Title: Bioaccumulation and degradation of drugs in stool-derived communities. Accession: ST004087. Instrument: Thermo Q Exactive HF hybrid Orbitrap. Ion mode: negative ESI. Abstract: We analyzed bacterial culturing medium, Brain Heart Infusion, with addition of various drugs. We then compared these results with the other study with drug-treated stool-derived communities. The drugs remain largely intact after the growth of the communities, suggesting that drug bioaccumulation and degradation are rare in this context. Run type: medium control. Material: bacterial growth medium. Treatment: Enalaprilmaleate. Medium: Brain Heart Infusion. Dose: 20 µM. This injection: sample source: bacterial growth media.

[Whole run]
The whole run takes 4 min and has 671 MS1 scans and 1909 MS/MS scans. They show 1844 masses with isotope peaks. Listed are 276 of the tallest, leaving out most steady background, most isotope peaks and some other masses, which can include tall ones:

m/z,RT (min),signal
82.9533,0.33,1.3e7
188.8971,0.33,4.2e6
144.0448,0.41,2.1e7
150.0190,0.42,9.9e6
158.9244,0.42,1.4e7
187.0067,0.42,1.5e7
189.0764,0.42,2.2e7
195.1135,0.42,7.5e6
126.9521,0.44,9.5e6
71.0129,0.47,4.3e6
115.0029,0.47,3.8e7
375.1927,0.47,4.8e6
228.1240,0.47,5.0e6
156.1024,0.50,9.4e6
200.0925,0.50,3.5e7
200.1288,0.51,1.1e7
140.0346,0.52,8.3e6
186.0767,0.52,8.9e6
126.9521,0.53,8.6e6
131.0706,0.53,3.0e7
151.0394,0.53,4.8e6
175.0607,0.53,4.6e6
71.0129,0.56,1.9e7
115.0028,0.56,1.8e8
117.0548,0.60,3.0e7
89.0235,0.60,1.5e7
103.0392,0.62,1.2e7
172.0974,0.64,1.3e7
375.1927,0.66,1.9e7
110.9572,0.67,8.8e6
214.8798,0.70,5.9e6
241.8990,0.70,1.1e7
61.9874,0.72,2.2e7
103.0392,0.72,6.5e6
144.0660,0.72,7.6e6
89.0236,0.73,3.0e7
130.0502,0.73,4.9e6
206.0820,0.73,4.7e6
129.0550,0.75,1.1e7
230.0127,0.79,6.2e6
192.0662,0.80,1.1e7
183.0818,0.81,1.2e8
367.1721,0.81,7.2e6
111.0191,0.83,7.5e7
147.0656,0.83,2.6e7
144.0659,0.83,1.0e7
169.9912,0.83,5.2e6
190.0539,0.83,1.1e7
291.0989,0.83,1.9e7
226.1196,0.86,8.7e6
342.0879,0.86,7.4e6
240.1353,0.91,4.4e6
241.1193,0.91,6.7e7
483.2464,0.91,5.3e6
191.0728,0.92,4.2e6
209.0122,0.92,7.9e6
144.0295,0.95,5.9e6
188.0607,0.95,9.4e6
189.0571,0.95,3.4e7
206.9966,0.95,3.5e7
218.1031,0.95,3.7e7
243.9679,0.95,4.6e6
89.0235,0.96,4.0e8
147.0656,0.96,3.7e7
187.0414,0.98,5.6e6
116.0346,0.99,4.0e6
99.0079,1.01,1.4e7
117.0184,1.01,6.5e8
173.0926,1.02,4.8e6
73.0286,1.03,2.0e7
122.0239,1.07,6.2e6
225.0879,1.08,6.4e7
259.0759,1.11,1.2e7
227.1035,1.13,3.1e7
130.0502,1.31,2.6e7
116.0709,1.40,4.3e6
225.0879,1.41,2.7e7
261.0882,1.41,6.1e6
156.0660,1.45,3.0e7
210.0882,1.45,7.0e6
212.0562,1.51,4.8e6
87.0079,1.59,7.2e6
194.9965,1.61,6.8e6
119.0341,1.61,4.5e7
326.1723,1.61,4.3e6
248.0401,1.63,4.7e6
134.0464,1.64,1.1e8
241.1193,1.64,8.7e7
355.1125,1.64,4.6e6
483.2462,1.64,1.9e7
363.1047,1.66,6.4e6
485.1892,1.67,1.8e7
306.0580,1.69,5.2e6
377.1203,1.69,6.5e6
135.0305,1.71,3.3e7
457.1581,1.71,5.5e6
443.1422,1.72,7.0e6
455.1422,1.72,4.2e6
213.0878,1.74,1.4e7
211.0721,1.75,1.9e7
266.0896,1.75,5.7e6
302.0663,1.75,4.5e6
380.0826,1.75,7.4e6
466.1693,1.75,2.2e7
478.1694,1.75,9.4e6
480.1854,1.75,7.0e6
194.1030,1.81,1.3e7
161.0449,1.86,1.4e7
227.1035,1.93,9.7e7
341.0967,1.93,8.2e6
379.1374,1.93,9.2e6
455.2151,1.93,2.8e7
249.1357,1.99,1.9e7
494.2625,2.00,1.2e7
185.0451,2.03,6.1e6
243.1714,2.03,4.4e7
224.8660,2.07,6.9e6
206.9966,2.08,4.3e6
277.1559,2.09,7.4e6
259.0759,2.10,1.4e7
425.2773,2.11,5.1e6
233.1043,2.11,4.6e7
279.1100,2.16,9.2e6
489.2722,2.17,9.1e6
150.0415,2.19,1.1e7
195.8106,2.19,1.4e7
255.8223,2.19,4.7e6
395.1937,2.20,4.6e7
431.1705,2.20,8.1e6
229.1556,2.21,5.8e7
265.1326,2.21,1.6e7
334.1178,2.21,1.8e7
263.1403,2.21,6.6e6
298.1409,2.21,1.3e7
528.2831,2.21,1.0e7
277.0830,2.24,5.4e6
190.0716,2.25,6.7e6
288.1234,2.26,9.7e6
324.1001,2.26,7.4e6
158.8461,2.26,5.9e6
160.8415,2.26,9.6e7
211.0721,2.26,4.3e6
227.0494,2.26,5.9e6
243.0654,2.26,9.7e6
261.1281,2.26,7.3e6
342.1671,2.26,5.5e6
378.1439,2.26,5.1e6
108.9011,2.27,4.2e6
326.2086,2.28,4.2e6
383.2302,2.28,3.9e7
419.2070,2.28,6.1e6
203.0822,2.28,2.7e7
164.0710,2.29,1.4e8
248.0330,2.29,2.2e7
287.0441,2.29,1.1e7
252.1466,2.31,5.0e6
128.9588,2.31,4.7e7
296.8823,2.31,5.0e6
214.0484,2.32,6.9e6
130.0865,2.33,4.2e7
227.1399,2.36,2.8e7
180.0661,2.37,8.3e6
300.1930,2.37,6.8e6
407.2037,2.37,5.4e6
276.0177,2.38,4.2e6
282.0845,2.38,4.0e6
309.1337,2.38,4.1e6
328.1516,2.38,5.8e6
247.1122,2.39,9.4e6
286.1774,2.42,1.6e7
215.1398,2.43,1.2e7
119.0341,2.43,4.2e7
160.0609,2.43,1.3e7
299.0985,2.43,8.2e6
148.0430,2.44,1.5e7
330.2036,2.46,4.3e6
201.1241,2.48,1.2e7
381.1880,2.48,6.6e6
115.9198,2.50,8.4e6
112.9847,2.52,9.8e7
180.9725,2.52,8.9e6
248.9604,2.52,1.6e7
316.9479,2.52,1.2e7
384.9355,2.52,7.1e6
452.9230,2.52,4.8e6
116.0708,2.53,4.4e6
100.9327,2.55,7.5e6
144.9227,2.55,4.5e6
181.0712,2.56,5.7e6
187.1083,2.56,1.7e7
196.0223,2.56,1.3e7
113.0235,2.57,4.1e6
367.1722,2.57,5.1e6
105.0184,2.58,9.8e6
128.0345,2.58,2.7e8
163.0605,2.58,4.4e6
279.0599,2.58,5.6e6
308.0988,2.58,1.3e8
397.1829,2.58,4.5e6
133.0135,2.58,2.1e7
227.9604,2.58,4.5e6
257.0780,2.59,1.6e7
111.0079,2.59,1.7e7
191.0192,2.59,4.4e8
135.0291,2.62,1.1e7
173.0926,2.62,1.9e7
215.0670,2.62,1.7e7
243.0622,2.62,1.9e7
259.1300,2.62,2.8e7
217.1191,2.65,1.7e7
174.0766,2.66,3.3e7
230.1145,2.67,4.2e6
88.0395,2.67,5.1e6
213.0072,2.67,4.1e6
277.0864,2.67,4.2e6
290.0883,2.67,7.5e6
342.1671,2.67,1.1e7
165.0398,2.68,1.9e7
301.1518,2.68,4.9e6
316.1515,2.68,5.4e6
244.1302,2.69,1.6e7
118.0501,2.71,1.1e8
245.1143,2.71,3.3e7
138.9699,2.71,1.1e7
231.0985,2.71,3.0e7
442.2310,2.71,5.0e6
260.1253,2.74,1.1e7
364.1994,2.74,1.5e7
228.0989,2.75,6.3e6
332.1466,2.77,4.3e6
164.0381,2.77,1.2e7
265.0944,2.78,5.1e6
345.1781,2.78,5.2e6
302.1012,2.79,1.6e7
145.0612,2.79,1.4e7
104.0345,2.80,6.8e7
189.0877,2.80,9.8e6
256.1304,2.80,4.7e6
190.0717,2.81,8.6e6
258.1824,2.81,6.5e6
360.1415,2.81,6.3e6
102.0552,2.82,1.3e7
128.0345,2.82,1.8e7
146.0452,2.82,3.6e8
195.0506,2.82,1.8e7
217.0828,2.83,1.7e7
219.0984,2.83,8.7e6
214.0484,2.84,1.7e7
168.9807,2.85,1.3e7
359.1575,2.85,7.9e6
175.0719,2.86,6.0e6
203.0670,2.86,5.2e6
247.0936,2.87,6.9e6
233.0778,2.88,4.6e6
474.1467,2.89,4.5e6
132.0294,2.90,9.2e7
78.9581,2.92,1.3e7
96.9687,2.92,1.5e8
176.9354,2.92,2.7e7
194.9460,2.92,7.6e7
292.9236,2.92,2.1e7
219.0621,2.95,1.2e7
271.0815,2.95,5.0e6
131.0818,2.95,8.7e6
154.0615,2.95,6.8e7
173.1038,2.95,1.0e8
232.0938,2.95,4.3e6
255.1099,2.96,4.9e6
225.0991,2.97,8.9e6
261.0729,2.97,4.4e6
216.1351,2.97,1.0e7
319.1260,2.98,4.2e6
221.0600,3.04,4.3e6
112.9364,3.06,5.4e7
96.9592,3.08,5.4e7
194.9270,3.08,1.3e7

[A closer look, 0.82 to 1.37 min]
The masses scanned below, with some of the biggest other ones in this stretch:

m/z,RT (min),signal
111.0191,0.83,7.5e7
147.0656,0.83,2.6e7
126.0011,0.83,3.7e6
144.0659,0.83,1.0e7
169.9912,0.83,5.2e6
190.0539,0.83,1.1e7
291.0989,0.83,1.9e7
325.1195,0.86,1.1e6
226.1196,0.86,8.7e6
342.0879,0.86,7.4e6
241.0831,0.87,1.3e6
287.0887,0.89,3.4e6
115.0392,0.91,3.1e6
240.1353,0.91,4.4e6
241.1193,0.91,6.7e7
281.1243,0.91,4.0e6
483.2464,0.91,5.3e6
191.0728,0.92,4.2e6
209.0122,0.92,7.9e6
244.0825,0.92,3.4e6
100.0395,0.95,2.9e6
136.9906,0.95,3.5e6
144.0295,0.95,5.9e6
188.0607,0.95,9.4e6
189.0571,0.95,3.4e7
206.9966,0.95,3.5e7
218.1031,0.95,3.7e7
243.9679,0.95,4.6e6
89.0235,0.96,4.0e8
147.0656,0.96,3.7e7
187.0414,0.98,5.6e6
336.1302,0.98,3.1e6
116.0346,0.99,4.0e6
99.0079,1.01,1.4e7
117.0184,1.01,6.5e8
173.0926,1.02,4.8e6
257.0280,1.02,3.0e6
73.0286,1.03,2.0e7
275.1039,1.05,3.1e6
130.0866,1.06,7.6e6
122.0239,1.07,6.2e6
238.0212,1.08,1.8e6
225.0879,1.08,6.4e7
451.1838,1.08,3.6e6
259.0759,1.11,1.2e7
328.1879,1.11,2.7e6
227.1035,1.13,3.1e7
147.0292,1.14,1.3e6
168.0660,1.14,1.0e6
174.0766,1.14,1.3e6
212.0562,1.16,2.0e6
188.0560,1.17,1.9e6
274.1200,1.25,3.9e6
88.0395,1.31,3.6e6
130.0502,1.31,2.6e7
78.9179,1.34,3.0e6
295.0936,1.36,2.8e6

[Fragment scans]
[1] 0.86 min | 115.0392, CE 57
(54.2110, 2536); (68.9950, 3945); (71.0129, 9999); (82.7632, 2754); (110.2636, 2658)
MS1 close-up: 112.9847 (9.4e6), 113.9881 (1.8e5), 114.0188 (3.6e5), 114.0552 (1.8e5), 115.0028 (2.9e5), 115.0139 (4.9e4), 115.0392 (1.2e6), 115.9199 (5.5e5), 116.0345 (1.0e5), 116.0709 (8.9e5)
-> Composition C5H7O3-; not identified further. Some main peaks are unassigned, so the spectrum may be mixed.

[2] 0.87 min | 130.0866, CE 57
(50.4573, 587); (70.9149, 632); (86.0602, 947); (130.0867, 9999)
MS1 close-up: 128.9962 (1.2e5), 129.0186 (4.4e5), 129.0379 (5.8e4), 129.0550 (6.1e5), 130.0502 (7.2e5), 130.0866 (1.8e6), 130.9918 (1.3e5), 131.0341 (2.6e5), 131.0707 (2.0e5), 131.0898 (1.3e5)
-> C6H12NO2-; most likely C6H13NO2 as [M-H]-. No structure assigned.

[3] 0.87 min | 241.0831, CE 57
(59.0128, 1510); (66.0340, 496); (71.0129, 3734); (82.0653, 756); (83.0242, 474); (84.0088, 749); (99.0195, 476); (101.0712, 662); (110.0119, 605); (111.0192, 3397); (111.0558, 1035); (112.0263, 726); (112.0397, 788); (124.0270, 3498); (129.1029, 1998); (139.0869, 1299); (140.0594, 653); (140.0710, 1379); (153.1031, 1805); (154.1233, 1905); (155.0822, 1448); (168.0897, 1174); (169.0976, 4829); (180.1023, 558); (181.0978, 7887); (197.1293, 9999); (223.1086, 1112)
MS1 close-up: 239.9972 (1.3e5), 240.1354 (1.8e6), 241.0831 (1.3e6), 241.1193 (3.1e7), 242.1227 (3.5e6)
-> Best ion formula, uncertain: C8H18O6P-. This ion alone may not settle the call. Confidence 0.63. The spectrum may be mixed.
Peak formulas, by exact mass: 59.0128 = C2H3O2-; 71.0129 = C3H3O2-; 155.0822 = C5H16O3P-; 169.0976 = C6H18O3P-

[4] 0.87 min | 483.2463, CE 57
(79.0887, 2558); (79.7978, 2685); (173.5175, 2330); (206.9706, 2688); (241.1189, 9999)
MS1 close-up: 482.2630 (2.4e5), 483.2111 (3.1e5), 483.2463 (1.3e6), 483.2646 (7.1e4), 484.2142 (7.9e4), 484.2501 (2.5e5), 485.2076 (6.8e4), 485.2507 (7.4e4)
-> Best ion formula, uncertain: C22H35N4O8-. This ion alone may not settle the call.

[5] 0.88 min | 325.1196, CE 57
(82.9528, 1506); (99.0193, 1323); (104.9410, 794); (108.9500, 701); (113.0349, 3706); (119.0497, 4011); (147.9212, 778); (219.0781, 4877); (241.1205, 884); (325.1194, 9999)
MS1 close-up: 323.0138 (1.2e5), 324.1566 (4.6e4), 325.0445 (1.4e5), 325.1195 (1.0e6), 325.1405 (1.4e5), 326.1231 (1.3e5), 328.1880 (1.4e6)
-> [M-H]- of C18H18N2O4; probably O=C1NC(Cc2ccc(O)cc2)C(=O)NC1Cc1ccc(O)cc1 or a near isomer. Confidence 0.80.
Peak formulas, by exact mass: 99.0193 = C3H3N2O2-; 113.0349 = C4H5N2O2-; 119.0497 = C8H7O-; 219.0781 = C16H11O-; 241.1205 = C16H17O2-; 325.1194 = C18H17N2O4- precursor

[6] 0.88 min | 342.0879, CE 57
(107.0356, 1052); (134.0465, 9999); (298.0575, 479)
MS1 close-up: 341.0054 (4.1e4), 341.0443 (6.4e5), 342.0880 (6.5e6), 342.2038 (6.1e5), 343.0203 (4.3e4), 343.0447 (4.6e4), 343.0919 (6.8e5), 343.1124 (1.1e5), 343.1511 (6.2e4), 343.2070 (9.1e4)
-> [M+HCOO]- of C11H15N5O3S, probably 5'-methylthioadenosine, CSCC1OC(n2cnc3c(N)ncnc32)C(O)C1O. Confidence 0.84.
Peak formulas, by exact mass: 134.0465 = C5H4N5- deprotonated adenine; 298.0575 = C10H12N5O4S-
Chance of each structure for C11H15N5O3S [M+HCOO]-: 5'-methylthioadenosine, CSCC1OC(n2cnc3c(N)ncnc32)C(O)C1O 0.84; not listed 0.16

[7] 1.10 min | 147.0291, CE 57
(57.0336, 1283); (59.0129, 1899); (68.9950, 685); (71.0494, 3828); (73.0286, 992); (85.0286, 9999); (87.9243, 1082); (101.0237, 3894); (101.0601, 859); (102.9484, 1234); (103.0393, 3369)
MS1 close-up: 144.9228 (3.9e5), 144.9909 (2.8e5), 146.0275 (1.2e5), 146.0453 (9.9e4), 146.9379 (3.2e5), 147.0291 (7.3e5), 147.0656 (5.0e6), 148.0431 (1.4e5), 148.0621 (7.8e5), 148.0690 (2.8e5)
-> Composition C5H7O5-; not identified further. Confidence 1.00.
Peak formulas, by exact mass: 57.0336 = C3H5O-; 59.0129 = C2H3O2-; 73.0286 = C3H5O2-; 85.0286 = C4H5O2-; 101.0237 = C4H5O3-; 103.0393 = C4H7O3-

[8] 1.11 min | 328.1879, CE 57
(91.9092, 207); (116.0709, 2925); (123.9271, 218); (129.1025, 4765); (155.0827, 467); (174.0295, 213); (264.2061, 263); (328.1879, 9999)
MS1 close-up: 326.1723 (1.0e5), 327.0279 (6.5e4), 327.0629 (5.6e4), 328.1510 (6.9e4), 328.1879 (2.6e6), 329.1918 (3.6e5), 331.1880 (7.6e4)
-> Composition C15H26N3O5-; not identified further. Confidence 0.94.
Peak formulas, by exact mass: 116.0709 = C5H10NO2-; 129.1025 = C6H13N2O-; 155.0827 = C7H11N2O2-; 328.1879 = C15H26N3O5- precursor

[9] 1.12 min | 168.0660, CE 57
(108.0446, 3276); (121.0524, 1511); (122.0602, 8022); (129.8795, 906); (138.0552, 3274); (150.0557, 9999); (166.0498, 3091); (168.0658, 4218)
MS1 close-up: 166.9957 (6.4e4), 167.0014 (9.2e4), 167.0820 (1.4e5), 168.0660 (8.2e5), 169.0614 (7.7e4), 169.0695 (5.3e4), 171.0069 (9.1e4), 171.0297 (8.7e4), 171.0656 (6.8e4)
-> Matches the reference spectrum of pyridoxine. Formula C8H11NO3, ion [M-H]-, structure Cc1ncc(CO)c(CO)c1O.
Peak formulas, by exact mass: 108.0446 = C6H6NO-; 122.0602 = C7H8NO-; 138.0552 = C7H8NO2-; 150.0557 = C8H8NO2-; 168.0658 = C8H10NO3- precursor

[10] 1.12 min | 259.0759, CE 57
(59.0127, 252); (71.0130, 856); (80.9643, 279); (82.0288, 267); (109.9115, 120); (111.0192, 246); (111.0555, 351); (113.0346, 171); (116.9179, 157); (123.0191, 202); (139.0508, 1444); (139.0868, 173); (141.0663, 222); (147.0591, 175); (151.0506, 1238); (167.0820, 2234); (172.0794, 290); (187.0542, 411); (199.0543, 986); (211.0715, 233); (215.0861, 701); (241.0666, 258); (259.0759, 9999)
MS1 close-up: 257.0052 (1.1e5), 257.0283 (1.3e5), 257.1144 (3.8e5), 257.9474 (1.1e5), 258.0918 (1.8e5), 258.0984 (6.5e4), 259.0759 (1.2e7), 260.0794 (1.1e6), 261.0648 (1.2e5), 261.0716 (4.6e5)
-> Composition C10H15N2O4S-; not identified further. Confidence 1.00.
Peak formulas, by exact mass: 59.0127 = C2H3O2-; 71.0130 = C3H3O2-; 80.9643 = HO3S-; 82.0288 = C4H4NO-; 111.0192 = C4H3N2O2-; 111.0555 = C5H7N2O-; 113.0346 = C4H5N2O2-; 123.0191 = C5H3N2O2-; 139.0508 = C6H7N2O2-; 139.0868 = C7H11N2O-; 141.0663 = C6H9N2O2-; 147.0591 = C5H11N2OS-; 151.0506 = C7H7N2O2-; 167.0820 = C8H11N2O2-; 172.0794 = C8H14NOS-; 187.0542 = C7H11N2O2S-; 199.0543 = C8H11N2O2S-; 211.0715 = C9H11N2O4-; 215.0861 = C9H15N2O2S-; 259.0759 = C10H15N2O4S- precursor

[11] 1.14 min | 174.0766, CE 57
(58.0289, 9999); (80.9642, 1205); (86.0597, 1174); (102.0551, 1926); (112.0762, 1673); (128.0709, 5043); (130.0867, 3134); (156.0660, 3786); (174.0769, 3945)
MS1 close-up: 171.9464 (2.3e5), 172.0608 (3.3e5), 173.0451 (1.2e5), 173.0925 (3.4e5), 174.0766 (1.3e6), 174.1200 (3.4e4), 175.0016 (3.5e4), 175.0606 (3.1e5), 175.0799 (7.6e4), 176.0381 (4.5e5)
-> Composition C7H12NO4-; not identified further. Confidence 1.00.
Peak formulas, by exact mass: 58.0289 = C2H4NO-; 86.0597 = C4H8NO-; 102.0551 = C4H8NO2-; 112.0762 = C6H10NO-; 128.0709 = C6H10NO2-; 130.0867 = C6H12NO2-; 156.0660 = C7H10NO3-; 174.0769 = C7H12NO4- precursor

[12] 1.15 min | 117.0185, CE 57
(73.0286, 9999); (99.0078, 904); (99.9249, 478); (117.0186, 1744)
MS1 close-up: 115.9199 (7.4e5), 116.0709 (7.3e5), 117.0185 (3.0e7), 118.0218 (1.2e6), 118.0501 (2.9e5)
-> C4H5O4-; most likely C4H6O4 as [M-H]-. No structure assigned. Confidence 0.99.
Peak formulas, by exact mass: 73.0286 = C3H5O2-; 99.0078 = C4H3O3-; 117.0186 = C4H5O4- precursor
Chance of each structure for C4H6O4 [M-H]-: Succinic acid, O=C(O)CCC(=O)O 0.36; not listed 0.64

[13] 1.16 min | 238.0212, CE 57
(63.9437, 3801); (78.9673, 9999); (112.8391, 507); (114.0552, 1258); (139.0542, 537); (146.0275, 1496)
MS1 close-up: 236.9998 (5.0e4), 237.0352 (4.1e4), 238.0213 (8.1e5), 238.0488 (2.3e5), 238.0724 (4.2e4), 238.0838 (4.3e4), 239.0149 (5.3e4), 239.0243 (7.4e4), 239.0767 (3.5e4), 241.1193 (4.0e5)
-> C7H12NO4S2-; most likely C7H13NO4S2 as [M-H]-. No structure assigned. Confidence 0.98.
Peak formulas, by exact mass: 78.9673 = CH3S2-; 114.0552 = C5H8NO2-; 146.0275 = C5H8NO2S-
Chance of each structure for C7H13NO4S2 [M-H]-: CSSCC(NC(=O)C(C)O)C(=O)O (in silico) 0.08; CSSCC(NC(C)C(=O)O)C(=O)O (in silico) 0.07; not listed 0.85

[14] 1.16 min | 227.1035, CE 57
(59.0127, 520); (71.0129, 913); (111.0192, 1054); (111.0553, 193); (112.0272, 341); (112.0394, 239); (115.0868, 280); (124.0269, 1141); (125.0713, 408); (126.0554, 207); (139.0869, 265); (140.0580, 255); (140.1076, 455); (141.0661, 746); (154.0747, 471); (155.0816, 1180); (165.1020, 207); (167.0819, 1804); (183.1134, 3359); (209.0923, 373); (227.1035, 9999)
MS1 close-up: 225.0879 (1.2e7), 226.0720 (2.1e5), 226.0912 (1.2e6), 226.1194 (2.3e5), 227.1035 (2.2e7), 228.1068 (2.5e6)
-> Composition C10H15N2O4-; not identified further. Confidence 1.00.
Peak formulas, by exact mass: 59.0127 = C2H3O2-; 71.0129 = C3H3O2-; 111.0192 = C4H3N2O2-; 111.0553 = C5H7N2O-; 112.0394 = C5H6NO2-; 115.0868 = C5H11N2O-; 125.0713 = C6H9N2O-; 126.0554 = C6H8NO2-; 139.0869 = C7H11N2O-; 140.1076 = C8H14NO-; 141.0661 = C6H9N2O2-; 155.0816 = C7H11N2O2-; 165.1020 = C9H13N2O-; 167.0819 = C8H11N2O2-; 183.1134 = C9H15N2O2-; 209.0923 = C10H13N2O3-; 227.1035 = C10H15N2O4- precursor

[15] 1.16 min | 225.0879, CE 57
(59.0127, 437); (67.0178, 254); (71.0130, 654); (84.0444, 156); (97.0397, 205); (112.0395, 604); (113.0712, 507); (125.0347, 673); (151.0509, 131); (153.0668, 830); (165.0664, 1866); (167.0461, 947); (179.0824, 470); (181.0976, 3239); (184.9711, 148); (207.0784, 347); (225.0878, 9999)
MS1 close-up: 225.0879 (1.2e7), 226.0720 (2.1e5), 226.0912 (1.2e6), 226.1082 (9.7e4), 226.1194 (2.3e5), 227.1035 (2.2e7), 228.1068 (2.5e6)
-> Composition C10H13N2O4-; not identified further. Confidence 1.00.
Peak formulas, by exact mass: 59.0127 = C2H3O2-; 67.0178 = C4H3O-; 71.0130 = C3H3O2-; 84.0444 = C4H6NO-; 97.0397 = C4H5N2O-; 112.0395 = C5H6NO2-; 113.0712 = C5H9N2O-; 125.0347 = C5H5N2O2-; 151.0509 = C7H7N2O2-; 153.0668 = C7H9N2O2-; 165.0664 = C8H9N2O2-; 167.0461 = C7H7N2O3-; 179.0824 = C9H11N2O2-; 181.0976 = C9H13N2O2-; 225.0878 = C10H13N2O4- precursor

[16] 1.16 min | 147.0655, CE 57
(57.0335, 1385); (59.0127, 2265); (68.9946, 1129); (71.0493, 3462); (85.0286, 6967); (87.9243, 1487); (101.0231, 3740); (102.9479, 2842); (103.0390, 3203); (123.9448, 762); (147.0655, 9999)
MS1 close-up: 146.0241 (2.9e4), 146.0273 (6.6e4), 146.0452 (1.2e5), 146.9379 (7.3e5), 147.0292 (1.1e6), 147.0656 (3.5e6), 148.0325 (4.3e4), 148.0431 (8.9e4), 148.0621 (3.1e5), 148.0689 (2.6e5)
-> Best ion formula, uncertain: C6H11O4-. Confidence 0.88.
Peak formulas, by exact mass: 57.0335 = C3H5O-; 59.0127 = C2H3O2-; 71.0493 = C4H7O-; 85.0286 = C4H5O2-; 101.0231 = C4H5O3-; 103.0390 = C4H7O3-; 147.0655 = C6H11O4- precursor

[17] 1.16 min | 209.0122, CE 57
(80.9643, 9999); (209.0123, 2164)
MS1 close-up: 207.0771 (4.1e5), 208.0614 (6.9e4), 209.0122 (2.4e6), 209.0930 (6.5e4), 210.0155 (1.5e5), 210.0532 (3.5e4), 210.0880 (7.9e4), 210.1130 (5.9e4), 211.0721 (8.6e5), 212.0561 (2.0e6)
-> C6H9O6S-; most likely C6H10O6S as [M-H]-. No structure assigned. Confidence 0.99.
Peak formulas, by exact mass: 80.9643 = HO3S-; 209.0123 = C6H9O6S- precursor

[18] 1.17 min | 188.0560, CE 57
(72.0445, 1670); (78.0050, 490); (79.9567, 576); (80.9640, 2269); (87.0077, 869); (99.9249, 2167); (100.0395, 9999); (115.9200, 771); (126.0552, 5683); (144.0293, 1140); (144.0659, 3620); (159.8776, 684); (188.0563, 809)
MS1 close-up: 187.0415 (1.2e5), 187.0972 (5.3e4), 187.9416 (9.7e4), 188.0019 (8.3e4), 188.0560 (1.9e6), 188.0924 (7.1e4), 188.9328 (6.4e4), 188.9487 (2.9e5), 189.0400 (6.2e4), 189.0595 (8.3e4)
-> C7H10NO5-; most likely C7H11NO5 as [M-H]-. No structure assigned. Confidence 0.98.
Peak formulas, by exact mass: 72.0445 = C3H6NO-; 87.0077 = C3H3O3-; 100.0395 = C4H6NO2-; 126.0552 = C6H8NO2-; 144.0293 = C5H6NO4-; 144.0659 = C6H10NO3-; 188.0563 = C7H10NO5- precursor
Chance of each structure for C7H11NO5 [M-H]-: CC(=O)C(=O)NC(C(=O)O)C(C)O (in silico) 0.17; not listed 0.83

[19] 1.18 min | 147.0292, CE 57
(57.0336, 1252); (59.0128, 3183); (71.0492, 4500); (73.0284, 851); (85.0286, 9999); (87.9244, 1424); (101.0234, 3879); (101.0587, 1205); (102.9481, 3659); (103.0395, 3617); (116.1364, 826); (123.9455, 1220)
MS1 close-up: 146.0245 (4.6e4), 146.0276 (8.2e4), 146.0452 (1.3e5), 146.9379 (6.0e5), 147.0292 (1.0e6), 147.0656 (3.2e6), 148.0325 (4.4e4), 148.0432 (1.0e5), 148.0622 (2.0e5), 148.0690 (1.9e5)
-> Composition C5H7O5-; not identified further. Confidence 1.00.
Peak formulas, by exact mass: 57.0336 = C3H5O-; 59.0128 = C2H3O2-; 73.0284 = C3H5O2-; 85.0286 = C4H5O2-; 101.0234 = C4H5O3-; 103.0395 = C4H7O3-

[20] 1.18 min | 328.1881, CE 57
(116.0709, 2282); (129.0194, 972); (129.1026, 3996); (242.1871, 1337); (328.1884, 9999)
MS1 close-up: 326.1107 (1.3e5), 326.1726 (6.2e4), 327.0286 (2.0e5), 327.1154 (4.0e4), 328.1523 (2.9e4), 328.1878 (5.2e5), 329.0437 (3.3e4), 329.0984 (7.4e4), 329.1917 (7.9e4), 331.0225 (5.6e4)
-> C15H26N3O5-; most likely C15H27N3O5 as [M-H]-. No structure assigned. Confidence 0.99.
Peak formulas, by exact mass: 116.0709 = C5H10NO2-; 129.0194 = C5H5O4-; 129.1026 = C6H13N2O-; 328.1884 = C15H26N3O5- precursor

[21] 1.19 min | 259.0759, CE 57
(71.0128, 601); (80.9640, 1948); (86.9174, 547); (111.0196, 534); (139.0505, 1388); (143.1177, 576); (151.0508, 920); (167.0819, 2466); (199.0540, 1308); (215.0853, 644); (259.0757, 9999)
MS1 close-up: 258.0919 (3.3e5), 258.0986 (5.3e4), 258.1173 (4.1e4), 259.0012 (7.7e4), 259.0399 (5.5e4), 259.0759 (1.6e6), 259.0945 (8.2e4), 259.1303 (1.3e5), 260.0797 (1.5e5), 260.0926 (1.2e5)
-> Composition C10H15N2O4S-; not identified further. Confidence 0.98. Class: Carboximidic acids and derivatives.
Peak formulas, by exact mass: 71.0128 = C3H3O2-; 80.9640 = HO3S-; 111.0196 = C4H3N2O2-; 139.0505 = C6H7N2O2-; 143.1177 = C7H15N2O-; 151.0508 = C7H7N2O2-; 167.0819 = C8H11N2O2-; 199.0540 = C8H11N2O2S-; 215.0853 = C9H15N2O2S-; 259.0757 = C10H15N2O4S- precursor

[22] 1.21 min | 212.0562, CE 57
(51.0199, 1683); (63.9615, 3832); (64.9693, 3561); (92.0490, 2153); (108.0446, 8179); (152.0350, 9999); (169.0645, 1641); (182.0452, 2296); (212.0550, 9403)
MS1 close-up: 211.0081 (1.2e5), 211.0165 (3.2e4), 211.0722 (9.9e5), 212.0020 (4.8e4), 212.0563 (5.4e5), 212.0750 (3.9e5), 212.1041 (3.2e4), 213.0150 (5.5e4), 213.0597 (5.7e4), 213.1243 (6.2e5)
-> Composition C9H10NO5-; not identified further. Confidence 0.99.
Peak formulas, by exact mass: 92.0490 = C6H6N-; 108.0446 = C6H6NO-; 152.0350 = C7H6NO3-; 182.0452 = C8H8NO4-; 212.0550 = C9H10NO5- precursor

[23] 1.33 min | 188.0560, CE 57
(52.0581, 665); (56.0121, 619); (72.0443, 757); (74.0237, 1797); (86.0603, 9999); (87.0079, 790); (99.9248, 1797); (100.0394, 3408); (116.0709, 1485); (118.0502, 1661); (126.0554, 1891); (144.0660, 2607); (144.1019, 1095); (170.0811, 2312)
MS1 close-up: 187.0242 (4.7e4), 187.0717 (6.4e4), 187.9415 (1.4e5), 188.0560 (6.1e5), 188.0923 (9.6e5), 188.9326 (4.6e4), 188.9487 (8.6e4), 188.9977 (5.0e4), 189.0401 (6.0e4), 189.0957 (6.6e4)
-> Composition C7H10NO5-; not identified further. Confidence 1.00.
Peak formulas, by exact mass: 72.0443 = C3H6NO-; 74.0237 = C2H4NO2-; 86.0603 = C4H8NO-; 87.0079 = C3H3O3-; 100.0394 = C4H6NO2-; 116.0709 = C5H10NO2-; 118.0502 = C4H8NO3-; 126.0554 = C6H8NO2-; 144.0660 = C6H10NO3-

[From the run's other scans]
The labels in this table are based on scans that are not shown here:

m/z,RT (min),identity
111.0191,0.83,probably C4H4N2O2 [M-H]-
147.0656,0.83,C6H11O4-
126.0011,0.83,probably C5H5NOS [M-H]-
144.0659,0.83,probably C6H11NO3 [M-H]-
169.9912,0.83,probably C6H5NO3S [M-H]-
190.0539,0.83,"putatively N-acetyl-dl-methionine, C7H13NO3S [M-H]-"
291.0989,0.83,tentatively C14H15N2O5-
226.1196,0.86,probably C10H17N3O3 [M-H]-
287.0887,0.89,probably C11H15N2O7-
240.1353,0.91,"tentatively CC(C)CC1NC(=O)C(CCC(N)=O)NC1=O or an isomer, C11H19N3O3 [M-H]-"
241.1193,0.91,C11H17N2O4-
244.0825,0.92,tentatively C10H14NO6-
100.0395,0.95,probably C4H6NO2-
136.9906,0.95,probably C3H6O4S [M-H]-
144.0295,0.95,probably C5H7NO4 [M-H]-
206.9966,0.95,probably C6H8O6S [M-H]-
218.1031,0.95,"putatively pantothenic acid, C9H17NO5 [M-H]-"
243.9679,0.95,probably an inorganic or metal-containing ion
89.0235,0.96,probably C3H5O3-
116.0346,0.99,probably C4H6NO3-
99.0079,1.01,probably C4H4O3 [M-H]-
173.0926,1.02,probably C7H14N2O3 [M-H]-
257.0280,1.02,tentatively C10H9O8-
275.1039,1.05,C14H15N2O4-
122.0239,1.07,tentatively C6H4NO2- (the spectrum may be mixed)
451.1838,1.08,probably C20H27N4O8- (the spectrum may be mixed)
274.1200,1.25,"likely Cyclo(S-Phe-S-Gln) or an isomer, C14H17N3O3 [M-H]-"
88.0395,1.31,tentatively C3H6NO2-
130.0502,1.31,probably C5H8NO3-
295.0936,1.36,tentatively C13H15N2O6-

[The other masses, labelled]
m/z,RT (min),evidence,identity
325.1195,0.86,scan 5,"likely O=C1NC(Cc2ccc(O)cc2)C(=O)NC1Cc1ccc(O)cc1 or an isomer, C18H18N2O4 [M-H]-"
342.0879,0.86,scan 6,"likely 5'-methylthioadenosine, C11H15N5O3S [M+HCOO]-"
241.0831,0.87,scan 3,tentatively C8H18O6P- (the spectrum may be mixed)
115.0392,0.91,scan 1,probably C5H7O3- (the spectrum may be mixed)
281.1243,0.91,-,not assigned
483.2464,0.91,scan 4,tentatively C22H35N4O8-
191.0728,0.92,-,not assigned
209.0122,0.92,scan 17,probably C6H10O6S [M-H]-
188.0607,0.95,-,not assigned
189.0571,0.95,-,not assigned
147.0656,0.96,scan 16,tentatively C6H11O4-
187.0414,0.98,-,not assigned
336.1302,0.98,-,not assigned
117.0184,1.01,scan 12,probably C4H6O4 [M-H]-
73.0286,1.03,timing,probably an in-source fragment of the molecule that gives 117.0184 (C4H6O4)
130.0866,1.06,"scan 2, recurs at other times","probably C6H13NO2 [M-H]- (perhaps background, or a peak's tail)"
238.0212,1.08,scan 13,probably C7H13NO4S2 [M-H]-
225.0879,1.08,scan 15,C10H13N2O4-
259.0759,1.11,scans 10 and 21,C10H15N2O4S-
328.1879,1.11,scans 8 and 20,probably C15H27N3O5 [M-H]-
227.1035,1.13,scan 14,C10H15N2O4-
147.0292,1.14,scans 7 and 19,C5H7O5-
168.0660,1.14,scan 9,"putatively pyridoxine, C8H11NO3 [M-H]-"
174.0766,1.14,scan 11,C7H12NO4-
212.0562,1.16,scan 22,C9H10NO5-
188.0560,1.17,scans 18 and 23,probably C7H11NO5 [M-H]-
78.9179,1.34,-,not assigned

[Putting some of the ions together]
- At 1.01 min, 2 masses probably come from one molecule, C4H6O4: 117.0184 [M-H]- and 73.0286 fragment.